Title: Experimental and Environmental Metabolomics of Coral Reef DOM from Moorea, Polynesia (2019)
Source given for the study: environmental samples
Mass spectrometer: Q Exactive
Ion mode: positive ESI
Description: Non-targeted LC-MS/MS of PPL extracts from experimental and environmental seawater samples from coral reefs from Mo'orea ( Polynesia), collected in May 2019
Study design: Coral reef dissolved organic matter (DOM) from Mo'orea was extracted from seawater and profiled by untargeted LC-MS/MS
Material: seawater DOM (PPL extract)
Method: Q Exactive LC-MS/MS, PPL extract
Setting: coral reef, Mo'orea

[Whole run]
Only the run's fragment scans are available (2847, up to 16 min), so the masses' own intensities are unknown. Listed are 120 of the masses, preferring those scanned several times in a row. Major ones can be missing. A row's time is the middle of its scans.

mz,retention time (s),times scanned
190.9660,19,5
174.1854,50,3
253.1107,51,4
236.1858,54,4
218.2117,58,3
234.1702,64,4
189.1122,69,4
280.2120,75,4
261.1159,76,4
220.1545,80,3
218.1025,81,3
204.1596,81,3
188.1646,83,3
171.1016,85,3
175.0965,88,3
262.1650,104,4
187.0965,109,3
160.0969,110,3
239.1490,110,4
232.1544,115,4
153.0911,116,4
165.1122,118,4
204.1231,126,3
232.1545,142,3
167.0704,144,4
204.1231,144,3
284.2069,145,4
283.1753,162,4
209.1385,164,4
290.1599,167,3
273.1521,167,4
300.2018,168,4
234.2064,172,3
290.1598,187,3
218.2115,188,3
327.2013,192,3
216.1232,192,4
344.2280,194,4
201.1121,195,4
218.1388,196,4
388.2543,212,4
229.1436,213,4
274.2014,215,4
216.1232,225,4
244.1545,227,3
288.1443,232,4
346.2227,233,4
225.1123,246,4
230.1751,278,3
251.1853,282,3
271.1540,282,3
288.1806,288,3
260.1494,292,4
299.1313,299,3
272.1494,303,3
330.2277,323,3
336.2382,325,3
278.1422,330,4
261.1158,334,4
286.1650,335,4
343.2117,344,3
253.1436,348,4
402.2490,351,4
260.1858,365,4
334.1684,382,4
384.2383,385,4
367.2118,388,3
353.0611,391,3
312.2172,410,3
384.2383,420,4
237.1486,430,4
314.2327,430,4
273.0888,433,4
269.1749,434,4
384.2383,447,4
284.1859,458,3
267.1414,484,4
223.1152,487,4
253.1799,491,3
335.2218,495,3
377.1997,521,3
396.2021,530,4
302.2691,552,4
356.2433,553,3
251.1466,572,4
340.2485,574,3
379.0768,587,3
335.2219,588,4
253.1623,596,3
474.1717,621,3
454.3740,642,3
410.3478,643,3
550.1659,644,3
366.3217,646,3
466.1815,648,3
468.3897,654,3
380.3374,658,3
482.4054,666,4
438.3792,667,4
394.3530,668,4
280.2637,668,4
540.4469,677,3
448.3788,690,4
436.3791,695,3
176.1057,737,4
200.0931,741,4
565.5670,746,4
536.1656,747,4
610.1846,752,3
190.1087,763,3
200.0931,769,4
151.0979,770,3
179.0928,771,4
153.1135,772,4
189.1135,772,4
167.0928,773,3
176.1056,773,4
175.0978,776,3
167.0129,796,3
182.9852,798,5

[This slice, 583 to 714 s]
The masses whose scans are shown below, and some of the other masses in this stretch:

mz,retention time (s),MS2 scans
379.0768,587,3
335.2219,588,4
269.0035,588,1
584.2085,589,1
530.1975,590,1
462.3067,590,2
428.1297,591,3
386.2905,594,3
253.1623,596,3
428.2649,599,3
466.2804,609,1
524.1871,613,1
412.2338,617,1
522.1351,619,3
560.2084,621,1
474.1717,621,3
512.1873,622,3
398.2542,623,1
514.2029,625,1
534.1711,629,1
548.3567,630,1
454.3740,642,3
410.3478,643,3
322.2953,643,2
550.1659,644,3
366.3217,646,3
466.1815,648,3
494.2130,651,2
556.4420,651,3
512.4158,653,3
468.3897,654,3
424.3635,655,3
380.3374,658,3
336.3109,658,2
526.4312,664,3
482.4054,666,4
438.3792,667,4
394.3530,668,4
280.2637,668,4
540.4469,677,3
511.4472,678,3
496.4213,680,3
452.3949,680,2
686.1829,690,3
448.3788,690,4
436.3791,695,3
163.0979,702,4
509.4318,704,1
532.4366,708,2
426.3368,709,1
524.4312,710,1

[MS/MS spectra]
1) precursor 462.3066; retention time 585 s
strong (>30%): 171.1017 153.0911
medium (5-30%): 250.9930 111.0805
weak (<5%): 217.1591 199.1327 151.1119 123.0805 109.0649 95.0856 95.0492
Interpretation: Tentative composition C23H44NO8+.
Peaks: 111.0805 = C7H11O+ | 153.0911 = C9H13O2+ | 171.1017 = C9H15O3+

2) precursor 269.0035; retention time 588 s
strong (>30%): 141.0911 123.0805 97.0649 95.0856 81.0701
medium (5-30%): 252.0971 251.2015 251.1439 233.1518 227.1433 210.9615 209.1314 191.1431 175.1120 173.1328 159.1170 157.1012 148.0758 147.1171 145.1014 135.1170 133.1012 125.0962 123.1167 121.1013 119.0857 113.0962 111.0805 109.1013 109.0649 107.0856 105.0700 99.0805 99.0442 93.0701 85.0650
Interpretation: Formula: undetermined. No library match.

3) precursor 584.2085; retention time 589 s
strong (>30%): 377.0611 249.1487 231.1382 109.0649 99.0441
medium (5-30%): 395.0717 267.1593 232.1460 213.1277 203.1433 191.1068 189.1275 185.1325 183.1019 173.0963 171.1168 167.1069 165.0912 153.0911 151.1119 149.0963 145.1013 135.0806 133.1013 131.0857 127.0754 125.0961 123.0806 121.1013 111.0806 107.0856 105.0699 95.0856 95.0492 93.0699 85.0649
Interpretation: Small ions: 171.1168 C13H15+, 167.1069 C10H15O2+, 165.0912 C10H13O2+, 153.0911 C9H13O2+, 151.1119 C10H15O+, 145.1013 C11H13+, 131.0857 C10H11+, 127.0754 C7H11O2+, 125.0961 C8H13O+, 111.0806 C7H11O+, 109.0649 C7H9O+, 107.0856 C8H11+, 105.0699 C8H9+, 99.0441 C5H7O2+, 95.0856 C7H11+, 95.0492 C6H7O+, 93.0699 C7H9+, 85.0649 C5H9O+. Ranked ion formulas (unconfirmed): C37H30NO6+ 0.10. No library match.

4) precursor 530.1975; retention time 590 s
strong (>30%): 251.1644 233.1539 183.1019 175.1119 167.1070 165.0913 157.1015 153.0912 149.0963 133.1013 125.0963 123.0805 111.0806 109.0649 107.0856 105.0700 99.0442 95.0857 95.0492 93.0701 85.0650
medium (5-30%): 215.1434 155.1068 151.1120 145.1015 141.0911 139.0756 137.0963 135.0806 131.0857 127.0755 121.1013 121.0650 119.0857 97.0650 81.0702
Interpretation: Small ions: 167.1070 C10H15O2+, 165.0913 C10H13O2+, 157.1015 C12H13+, 155.1068 C9H15O2+, 153.0912 C9H13O2+, 151.1120 C10H15O+, 145.1015 C11H13+, 141.0911 C8H13O2+, 139.0756 C8H11O2+, 137.0963 C9H13O+, 131.0857 C10H11+, 127.0755 C7H11O2+, 125.0963 C8H13O+, 121.0650 C8H9O+, 119.0857 C9H11+, 111.0806 C7H11O+, 109.0649 C7H9O+, 107.0856 C8H11+, 105.0700 C8H9+, 99.0442 C5H7O2+, 97.0650 C6H9O+, 95.0857 C7H11+, 95.0492 C6H7O+, 93.0701 C7H9+, 85.0650 C5H9O+, 81.0702 C6H9+. Ranked ion formulas (unconfirmed): C34H28NO5+ 0.18. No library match.

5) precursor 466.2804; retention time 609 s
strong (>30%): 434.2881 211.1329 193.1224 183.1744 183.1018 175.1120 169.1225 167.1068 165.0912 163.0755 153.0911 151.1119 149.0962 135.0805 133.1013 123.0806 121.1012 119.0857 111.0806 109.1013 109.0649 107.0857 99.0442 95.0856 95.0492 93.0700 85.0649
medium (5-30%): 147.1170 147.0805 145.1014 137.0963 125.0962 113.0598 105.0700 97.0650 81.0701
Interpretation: Tentative composition C25H40NO7+.
Peaks: 81.0701 = C6H9+ | 85.0649 = C5H9O+ | 93.0700 = C7H9+ | 95.0492 = C6H7O+ | 95.0856 = C7H11+ | 97.0650 = C6H9O+ | 99.0442 = C5H7O2+ | 105.0700 = C8H9+ | 107.0857 = C8H11+ | 109.0649 = C7H9O+ | 109.1013 = C8H13+ | 111.0806 = C7H11O+ | 113.0598 = C6H9O2+ | 119.0857 = C9H11+ | 125.0962 = C8H13O+ | 137.0963 = C9H13O+ | 145.1014 = C11H13+ | 147.0805 = C10H11O+ | 147.1170 = C11H15+ | 151.1119 = C10H15O+ | 153.0911 = C9H13O2+ | 163.0755 = C10H11O2+ | 165.0912 = C10H13O2+ | 167.1068 = C10H15O2+ | 169.1225 = C10H17O2+ | 175.1120 = C12H15O+ | 183.1018 = C10H15O3+ | 183.1744 = C12H23O+ | 193.1224 = C12H17O2+ | 211.1329 = C12H19O3+

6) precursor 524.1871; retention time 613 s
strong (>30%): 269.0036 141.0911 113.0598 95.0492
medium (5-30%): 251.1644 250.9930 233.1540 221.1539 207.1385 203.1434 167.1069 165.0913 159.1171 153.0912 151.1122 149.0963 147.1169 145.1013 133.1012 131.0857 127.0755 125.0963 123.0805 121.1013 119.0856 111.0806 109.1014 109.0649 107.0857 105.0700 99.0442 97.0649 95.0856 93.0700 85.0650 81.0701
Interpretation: Small ions: 167.1069 C10H15O2+, 165.0913 C10H13O2+, 159.1171 C12H15+, 153.0912 C9H13O2+, 151.1122 C10H15O+, 147.1169 C11H15+, 145.1013 C11H13+, 141.0911 C8H13O2+, 131.0857 C10H11+, 127.0755 C7H11O2+, 125.0963 C8H13O+, 119.0856 C9H11+, 113.0598 C6H9O2+, 111.0806 C7H11O+, 109.1014 C8H13+, 109.0649 C7H9O+, 107.0857 C8H11+, 105.0700 C8H9+, 99.0442 C5H7O2+, 97.0649 C6H9O+, 95.0856 C7H11+, 95.0492 C6H7O+, 93.0700 C7H9+, 85.0650 C5H9O+, 81.0701 C6H9+. Ranked ion formulas (unconfirmed): C29H32Cl2N3O2+ 0.11. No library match.

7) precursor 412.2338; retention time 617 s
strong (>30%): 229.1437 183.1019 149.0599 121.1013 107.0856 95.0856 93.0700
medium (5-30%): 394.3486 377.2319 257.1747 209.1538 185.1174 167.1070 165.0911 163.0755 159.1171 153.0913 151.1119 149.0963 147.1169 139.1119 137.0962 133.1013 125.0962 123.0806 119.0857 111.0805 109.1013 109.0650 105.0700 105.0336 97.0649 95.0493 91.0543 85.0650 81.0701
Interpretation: Tentative composition C21H34NO7+. A better scan would help confirm this.
Peaks: 81.0701 = C6H9+ | 85.0650 = C5H9O+ | 91.0543 = C7H7+ | 93.0700 = C7H9+ | 95.0493 = C6H7O+ | 95.0856 = C7H11+ | 97.0649 = C6H9O+ | 105.0336 = C7H5O+ | 105.0700 = C8H9+ | 107.0856 = C8H11+ | 109.0650 = C7H9O+ | 109.1013 = C8H13+ | 111.0805 = C7H11O+ | 119.0857 = C9H11+ | 125.0962 = C8H13O+ | 137.0962 = C9H13O+ | 139.1119 = C9H15O+ | 147.1169 = C11H15+ | 149.0599 = C9H9O2+ | 151.1119 = C10H15O+ | 153.0913 = C9H13O2+ | 159.1171 = C12H15+ | 163.0755 = C10H11O2+ | 165.0911 = C10H13O2+ | 167.1070 = C10H15O2+ | 183.1019 = C10H15O3+ | 185.1174 = C10H17O3+ | 209.1538 = C13H21O2+ | 229.1437 = C12H21O4+ | 257.1747 = C14H25O4+

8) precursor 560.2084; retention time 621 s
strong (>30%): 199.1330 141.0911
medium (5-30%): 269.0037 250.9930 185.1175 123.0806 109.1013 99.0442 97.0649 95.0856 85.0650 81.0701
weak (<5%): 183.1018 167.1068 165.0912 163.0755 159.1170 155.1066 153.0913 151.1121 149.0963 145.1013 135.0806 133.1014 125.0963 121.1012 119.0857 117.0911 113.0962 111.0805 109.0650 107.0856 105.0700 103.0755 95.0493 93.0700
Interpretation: Small ions: 141.0911 C8H13O2+, 109.1013 C8H13+, 99.0442 C5H7O2+, 97.0649 C6H9O+, 95.0856 C7H11+, 85.0650 C5H9O+, 81.0701 C6H9+. Ranked ion formulas (unconfirmed): C23H34N3O13+ 0.18. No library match.

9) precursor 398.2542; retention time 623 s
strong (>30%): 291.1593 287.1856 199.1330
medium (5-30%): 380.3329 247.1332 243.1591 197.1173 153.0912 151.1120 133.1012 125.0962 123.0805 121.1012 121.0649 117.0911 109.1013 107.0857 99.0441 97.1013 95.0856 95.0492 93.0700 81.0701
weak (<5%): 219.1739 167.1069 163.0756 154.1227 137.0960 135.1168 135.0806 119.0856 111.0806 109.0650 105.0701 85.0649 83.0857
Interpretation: Ion C21H36NO6+, likely [M+NH4]+ of C21H32O6; structure open.
Peaks: 81.0701 = C6H9+ | 85.0649 = C5H9O+ | 93.0700 = C7H9+ | 95.0492 = C6H7O+ | 95.0856 = C7H11+ | 97.1013 = C7H13+ | 99.0441 = C5H7O2+ | 105.0701 = C8H9+ | 107.0857 = C8H11+ | 109.1013 = C8H13+ | 111.0806 = C7H11O+ | 117.0911 = C6H13O2+ | 119.0856 = C9H11+ | 121.0649 = C8H9O+ | 125.0962 = C8H13O+ | 135.1168 = C10H15+ | 137.0960 = C9H13O+ | 151.1120 = C10H15O+ | 153.0912 = C9H13O2+ | 167.1069 = C10H15O2+ | 197.1173 = C11H17O3+ | 199.1330 = C11H19O3+ | 219.1739 = C15H23O+ | 243.1591 = C13H23O4+ | 287.1856 = C15H27O5+

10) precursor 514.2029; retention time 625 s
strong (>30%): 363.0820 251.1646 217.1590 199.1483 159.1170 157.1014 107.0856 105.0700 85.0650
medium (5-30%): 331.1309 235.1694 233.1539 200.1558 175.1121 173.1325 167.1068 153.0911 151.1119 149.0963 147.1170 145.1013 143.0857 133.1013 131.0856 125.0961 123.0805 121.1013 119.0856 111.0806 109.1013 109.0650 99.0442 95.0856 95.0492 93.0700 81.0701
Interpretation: Small ions: 173.1325 C13H17+, 167.1068 C10H15O2+, 159.1170 C12H15+, 157.1014 C12H13+, 153.0911 C9H13O2+, 151.1119 C10H15O+, 147.1170 C11H15+, 145.1013 C11H13+, 143.0857 C11H11+, 131.0856 C10H11+, 125.0961 C8H13O+, 119.0856 C9H11+, 111.0806 C7H11O+, 109.1013 C8H13+, 109.0650 C7H9O+, 107.0856 C8H11+, 105.0700 C8H9+, 99.0442 C5H7O2+, 95.0856 C7H11+, 95.0492 C6H7O+, 93.0700 C7H9+, 85.0650 C5H9O+, 81.0701 C6H9+. Ranked ion formulas (unconfirmed): C22H32N3O11+ 0.45. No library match.

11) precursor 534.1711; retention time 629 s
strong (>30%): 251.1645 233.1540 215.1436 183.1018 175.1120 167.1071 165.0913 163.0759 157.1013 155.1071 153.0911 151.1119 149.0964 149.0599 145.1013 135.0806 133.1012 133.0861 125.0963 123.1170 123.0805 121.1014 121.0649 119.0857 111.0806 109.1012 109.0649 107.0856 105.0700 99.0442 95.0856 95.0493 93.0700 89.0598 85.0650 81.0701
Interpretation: Small ions: 167.1071 C10H15O2+, 165.0913 C10H13O2+, 157.1013 C12H13+, 155.1071 C9H15O2+, 153.0911 C9H13O2+, 151.1119 C10H15O+, 145.1013 C11H13+, 125.0963 C8H13O+, 123.1170 C9H15+, 121.0649 C8H9O+, 119.0857 C9H11+, 111.0806 C7H11O+, 109.1012 C8H13+, 109.0649 C7H9O+, 107.0856 C8H11+, 105.0700 C8H9+, 99.0442 C5H7O2+, 95.0856 C7H11+, 95.0493 C6H7O+, 93.0700 C7H9+, 89.0598 C4H9O2+, 85.0650 C5H9O+, 81.0701 C6H9+. Commonly read as 89.0598 (polyethylene glycol unit), though other structures fit. Formula: undetermined. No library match.

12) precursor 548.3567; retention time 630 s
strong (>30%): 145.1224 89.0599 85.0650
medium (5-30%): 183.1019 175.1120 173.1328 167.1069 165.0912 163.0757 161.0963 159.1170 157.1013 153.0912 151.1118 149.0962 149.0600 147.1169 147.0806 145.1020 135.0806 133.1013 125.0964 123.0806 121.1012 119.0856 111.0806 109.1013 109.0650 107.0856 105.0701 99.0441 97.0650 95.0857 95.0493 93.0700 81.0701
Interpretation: Tentative composition C31H50NO7+. Another ion of the same compound would help confirm this.
Peaks: 81.0701 = C6H9+ | 85.0650 = C5H9O+ | 93.0700 = C7H9+ | 95.0493 = C6H7O+ | 95.0857 = C7H11+ | 97.0650 = C6H9O+ | 99.0441 = C5H7O2+ | 105.0701 = C8H9+ | 107.0856 = C8H11+ | 109.0650 = C7H9O+ | 109.1013 = C8H13+ | 111.0806 = C7H11O+ | 119.0856 = C9H11+ | 125.0964 = C8H13O+ | 145.1020 = C11H13+ | 145.1224 = C8H17O2+ | 147.0806 = C10H11O+ | 147.1169 = C11H15+ | 149.0600 = C9H9O2+ | 151.1118 = C10H15O+ | 153.0912 = C9H13O2+ | 157.1013 = C12H13+ | 159.1170 = C12H15+ | 161.0963 = C11H13O+ | 163.0757 = C10H11O2+ | 165.0912 = C10H13O2+ | 167.1069 = C10H15O2+ | 173.1328 = C13H17+ | 175.1120 = C12H15O+ | 183.1019 = C10H15O3+

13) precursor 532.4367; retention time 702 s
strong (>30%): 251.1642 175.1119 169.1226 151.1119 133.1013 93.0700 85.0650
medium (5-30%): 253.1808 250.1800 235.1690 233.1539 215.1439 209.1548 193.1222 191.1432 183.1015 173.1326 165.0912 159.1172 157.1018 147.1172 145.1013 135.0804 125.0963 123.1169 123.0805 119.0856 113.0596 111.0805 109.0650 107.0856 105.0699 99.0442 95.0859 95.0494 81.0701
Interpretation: Ion C33H58NO4+, likely [M+NH4]+ of C33H54O4; structure open.
Peaks: 81.0701 = C6H9+ | 85.0650 = C5H9O+ | 93.0700 = C7H9+ | 95.0494 = C6H7O+ | 95.0859 = C7H11+ | 99.0442 = C5H7O2+ | 105.0699 = C8H9+ | 107.0856 = C8H11+ | 109.0650 = C7H9O+ | 111.0805 = C7H11O+ | 113.0596 = C6H9O2+ | 119.0856 = C9H11+ | 123.1169 = C9H15+ | 125.0963 = C8H13O+ | 145.1013 = C11H13+ | 147.1172 = C11H15+ | 151.1119 = C10H15O+ | 157.1018 = C12H13+ | 159.1172 = C12H15+ | 165.0912 = C10H13O2+ | 169.1226 = C10H17O2+ | 173.1326 = C13H17+ | 175.1119 = C12H15O+ | 183.1015 = C10H15O3+ | 191.1432 = C13H19O+ | 193.1222 = C12H17O2+ | 209.1548 = C13H21O2+ | 215.1439 = C15H19O+ | 233.1539 = C15H21O2+ | 235.1690 = C15H23O2+ | 250.1800 = C15H24NO2+ | 251.1642 = C15H23O3+ | 253.1808 = C15H25O3+

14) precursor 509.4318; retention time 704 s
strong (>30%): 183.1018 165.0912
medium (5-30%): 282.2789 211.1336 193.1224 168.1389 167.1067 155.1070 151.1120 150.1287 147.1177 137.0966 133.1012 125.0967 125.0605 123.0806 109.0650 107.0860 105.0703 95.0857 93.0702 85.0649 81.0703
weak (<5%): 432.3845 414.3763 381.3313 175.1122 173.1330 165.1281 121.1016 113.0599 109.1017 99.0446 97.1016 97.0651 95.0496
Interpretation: Tentative composition C30H57N2O4+. Another ion of the same compound would help confirm this.
Peaks: 81.0703 = C6H9+ | 85.0649 = C5H9O+ | 93.0702 = C7H9+ | 95.0857 = C7H11+ | 97.0651 = C6H9O+ | 105.0703 = C8H9+ | 107.0860 = C8H11+ | 109.0650 = C7H9O+ | 109.1017 = C8H13+ | 125.0605 = C7H9O2+ | 125.0967 = C8H13O+ | 137.0966 = C9H13O+ | 147.1177 = C11H15+ | 150.1287 = C10H16N+ | 151.1120 = C10H15O+ | 155.1070 = C9H15O2+ | 165.0912 = C10H13O2+ | 167.1067 = C10H15O2+ | 168.1389 = C10H18NO+ | 175.1122 = C12H15O+ | 183.1018 = C10H15O3+ | 193.1224 = C12H17O2+ | 211.1336 = C12H19O3+ | 282.2789 = C18H36NO+ | 432.3845 = C28H50NO2+ loss of C2H7NO2

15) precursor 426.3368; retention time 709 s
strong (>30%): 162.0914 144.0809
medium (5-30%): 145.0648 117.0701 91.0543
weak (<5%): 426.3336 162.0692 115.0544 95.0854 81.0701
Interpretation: The ion is C28H44NO2+.
Peaks: 91.0543 = C7H7+ | 117.0701 = C9H9+ | 144.0809 = C10H10N+ | 145.0648 = C10H9O+ | 162.0914 = C10H12NO+ | 426.3336 = C28H44NO2+ precursor

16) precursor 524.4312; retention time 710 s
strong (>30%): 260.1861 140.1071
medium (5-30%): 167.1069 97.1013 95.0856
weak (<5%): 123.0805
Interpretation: The ion is C31H58NO5+.
Peaks: 95.0856 = C7H11+ | 97.1013 = C7H13+ | 140.1071 = C8H14NO+ | 167.1069 = C10H15O2+ | 260.1861 = C13H26NO4+

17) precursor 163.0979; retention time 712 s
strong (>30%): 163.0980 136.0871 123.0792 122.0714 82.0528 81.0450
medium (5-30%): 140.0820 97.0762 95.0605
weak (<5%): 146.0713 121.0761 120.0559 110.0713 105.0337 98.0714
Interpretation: The ion is C8H11N4+.
Peaks: 81.0450 = C4H5N2+ loss of C4H6N2 | 95.0605 = C5H7N2+ loss of C3H4N2 | 97.0762 = C5H9N2+ loss of C3H2N2 | 122.0714 = C6H8N3+ loss of C2H3N | 136.0871 = C7H10N3+ loss of HCN | 163.0980 = C8H11N4+ precursor

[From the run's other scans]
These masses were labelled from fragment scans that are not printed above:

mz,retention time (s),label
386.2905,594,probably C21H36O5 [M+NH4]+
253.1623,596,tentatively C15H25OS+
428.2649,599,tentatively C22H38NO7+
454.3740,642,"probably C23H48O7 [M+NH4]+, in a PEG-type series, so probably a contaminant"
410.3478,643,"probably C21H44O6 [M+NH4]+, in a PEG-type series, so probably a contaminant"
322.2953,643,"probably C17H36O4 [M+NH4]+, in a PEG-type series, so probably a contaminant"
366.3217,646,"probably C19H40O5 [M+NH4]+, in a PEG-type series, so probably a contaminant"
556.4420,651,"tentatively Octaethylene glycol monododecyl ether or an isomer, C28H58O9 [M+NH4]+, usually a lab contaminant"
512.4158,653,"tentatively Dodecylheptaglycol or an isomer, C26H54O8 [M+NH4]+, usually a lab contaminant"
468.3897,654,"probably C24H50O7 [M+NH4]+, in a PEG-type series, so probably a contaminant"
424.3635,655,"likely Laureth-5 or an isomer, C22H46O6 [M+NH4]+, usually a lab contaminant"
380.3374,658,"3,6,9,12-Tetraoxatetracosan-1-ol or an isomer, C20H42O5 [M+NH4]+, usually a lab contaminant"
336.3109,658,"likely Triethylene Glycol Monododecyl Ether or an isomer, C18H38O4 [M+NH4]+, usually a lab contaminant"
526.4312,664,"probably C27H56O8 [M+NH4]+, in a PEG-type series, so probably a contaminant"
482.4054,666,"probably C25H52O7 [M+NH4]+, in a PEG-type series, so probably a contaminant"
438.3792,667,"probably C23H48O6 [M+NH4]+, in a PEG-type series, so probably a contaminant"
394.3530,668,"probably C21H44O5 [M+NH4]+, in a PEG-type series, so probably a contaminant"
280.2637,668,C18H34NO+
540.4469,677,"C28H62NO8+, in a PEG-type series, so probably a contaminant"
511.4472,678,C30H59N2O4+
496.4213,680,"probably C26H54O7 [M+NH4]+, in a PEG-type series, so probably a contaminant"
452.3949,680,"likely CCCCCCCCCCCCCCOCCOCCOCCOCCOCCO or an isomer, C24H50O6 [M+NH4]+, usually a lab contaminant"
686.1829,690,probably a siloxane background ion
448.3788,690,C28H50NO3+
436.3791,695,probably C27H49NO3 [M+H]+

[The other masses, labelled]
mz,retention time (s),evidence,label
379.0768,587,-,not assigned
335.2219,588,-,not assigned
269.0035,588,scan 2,not assigned
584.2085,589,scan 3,not assigned
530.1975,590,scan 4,not assigned
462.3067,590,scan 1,tentatively C23H44NO8+
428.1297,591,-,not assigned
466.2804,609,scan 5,tentatively C25H40NO7+
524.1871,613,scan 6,not assigned
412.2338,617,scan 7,tentatively C21H34NO7+
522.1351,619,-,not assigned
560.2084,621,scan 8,not assigned
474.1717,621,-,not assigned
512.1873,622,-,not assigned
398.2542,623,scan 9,probably C21H32O6 [M+NH4]+
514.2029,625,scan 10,not assigned
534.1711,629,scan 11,not assigned
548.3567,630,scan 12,tentatively C31H50NO7+
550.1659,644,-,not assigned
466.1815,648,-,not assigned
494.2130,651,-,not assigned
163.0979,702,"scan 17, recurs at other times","C8H11N4+ (perhaps background, or a peak's tail)"
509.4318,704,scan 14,tentatively C30H57N2O4+
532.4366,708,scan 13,probably C33H54O4 [M+NH4]+
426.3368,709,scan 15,C28H44NO2+
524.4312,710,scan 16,C31H58NO5+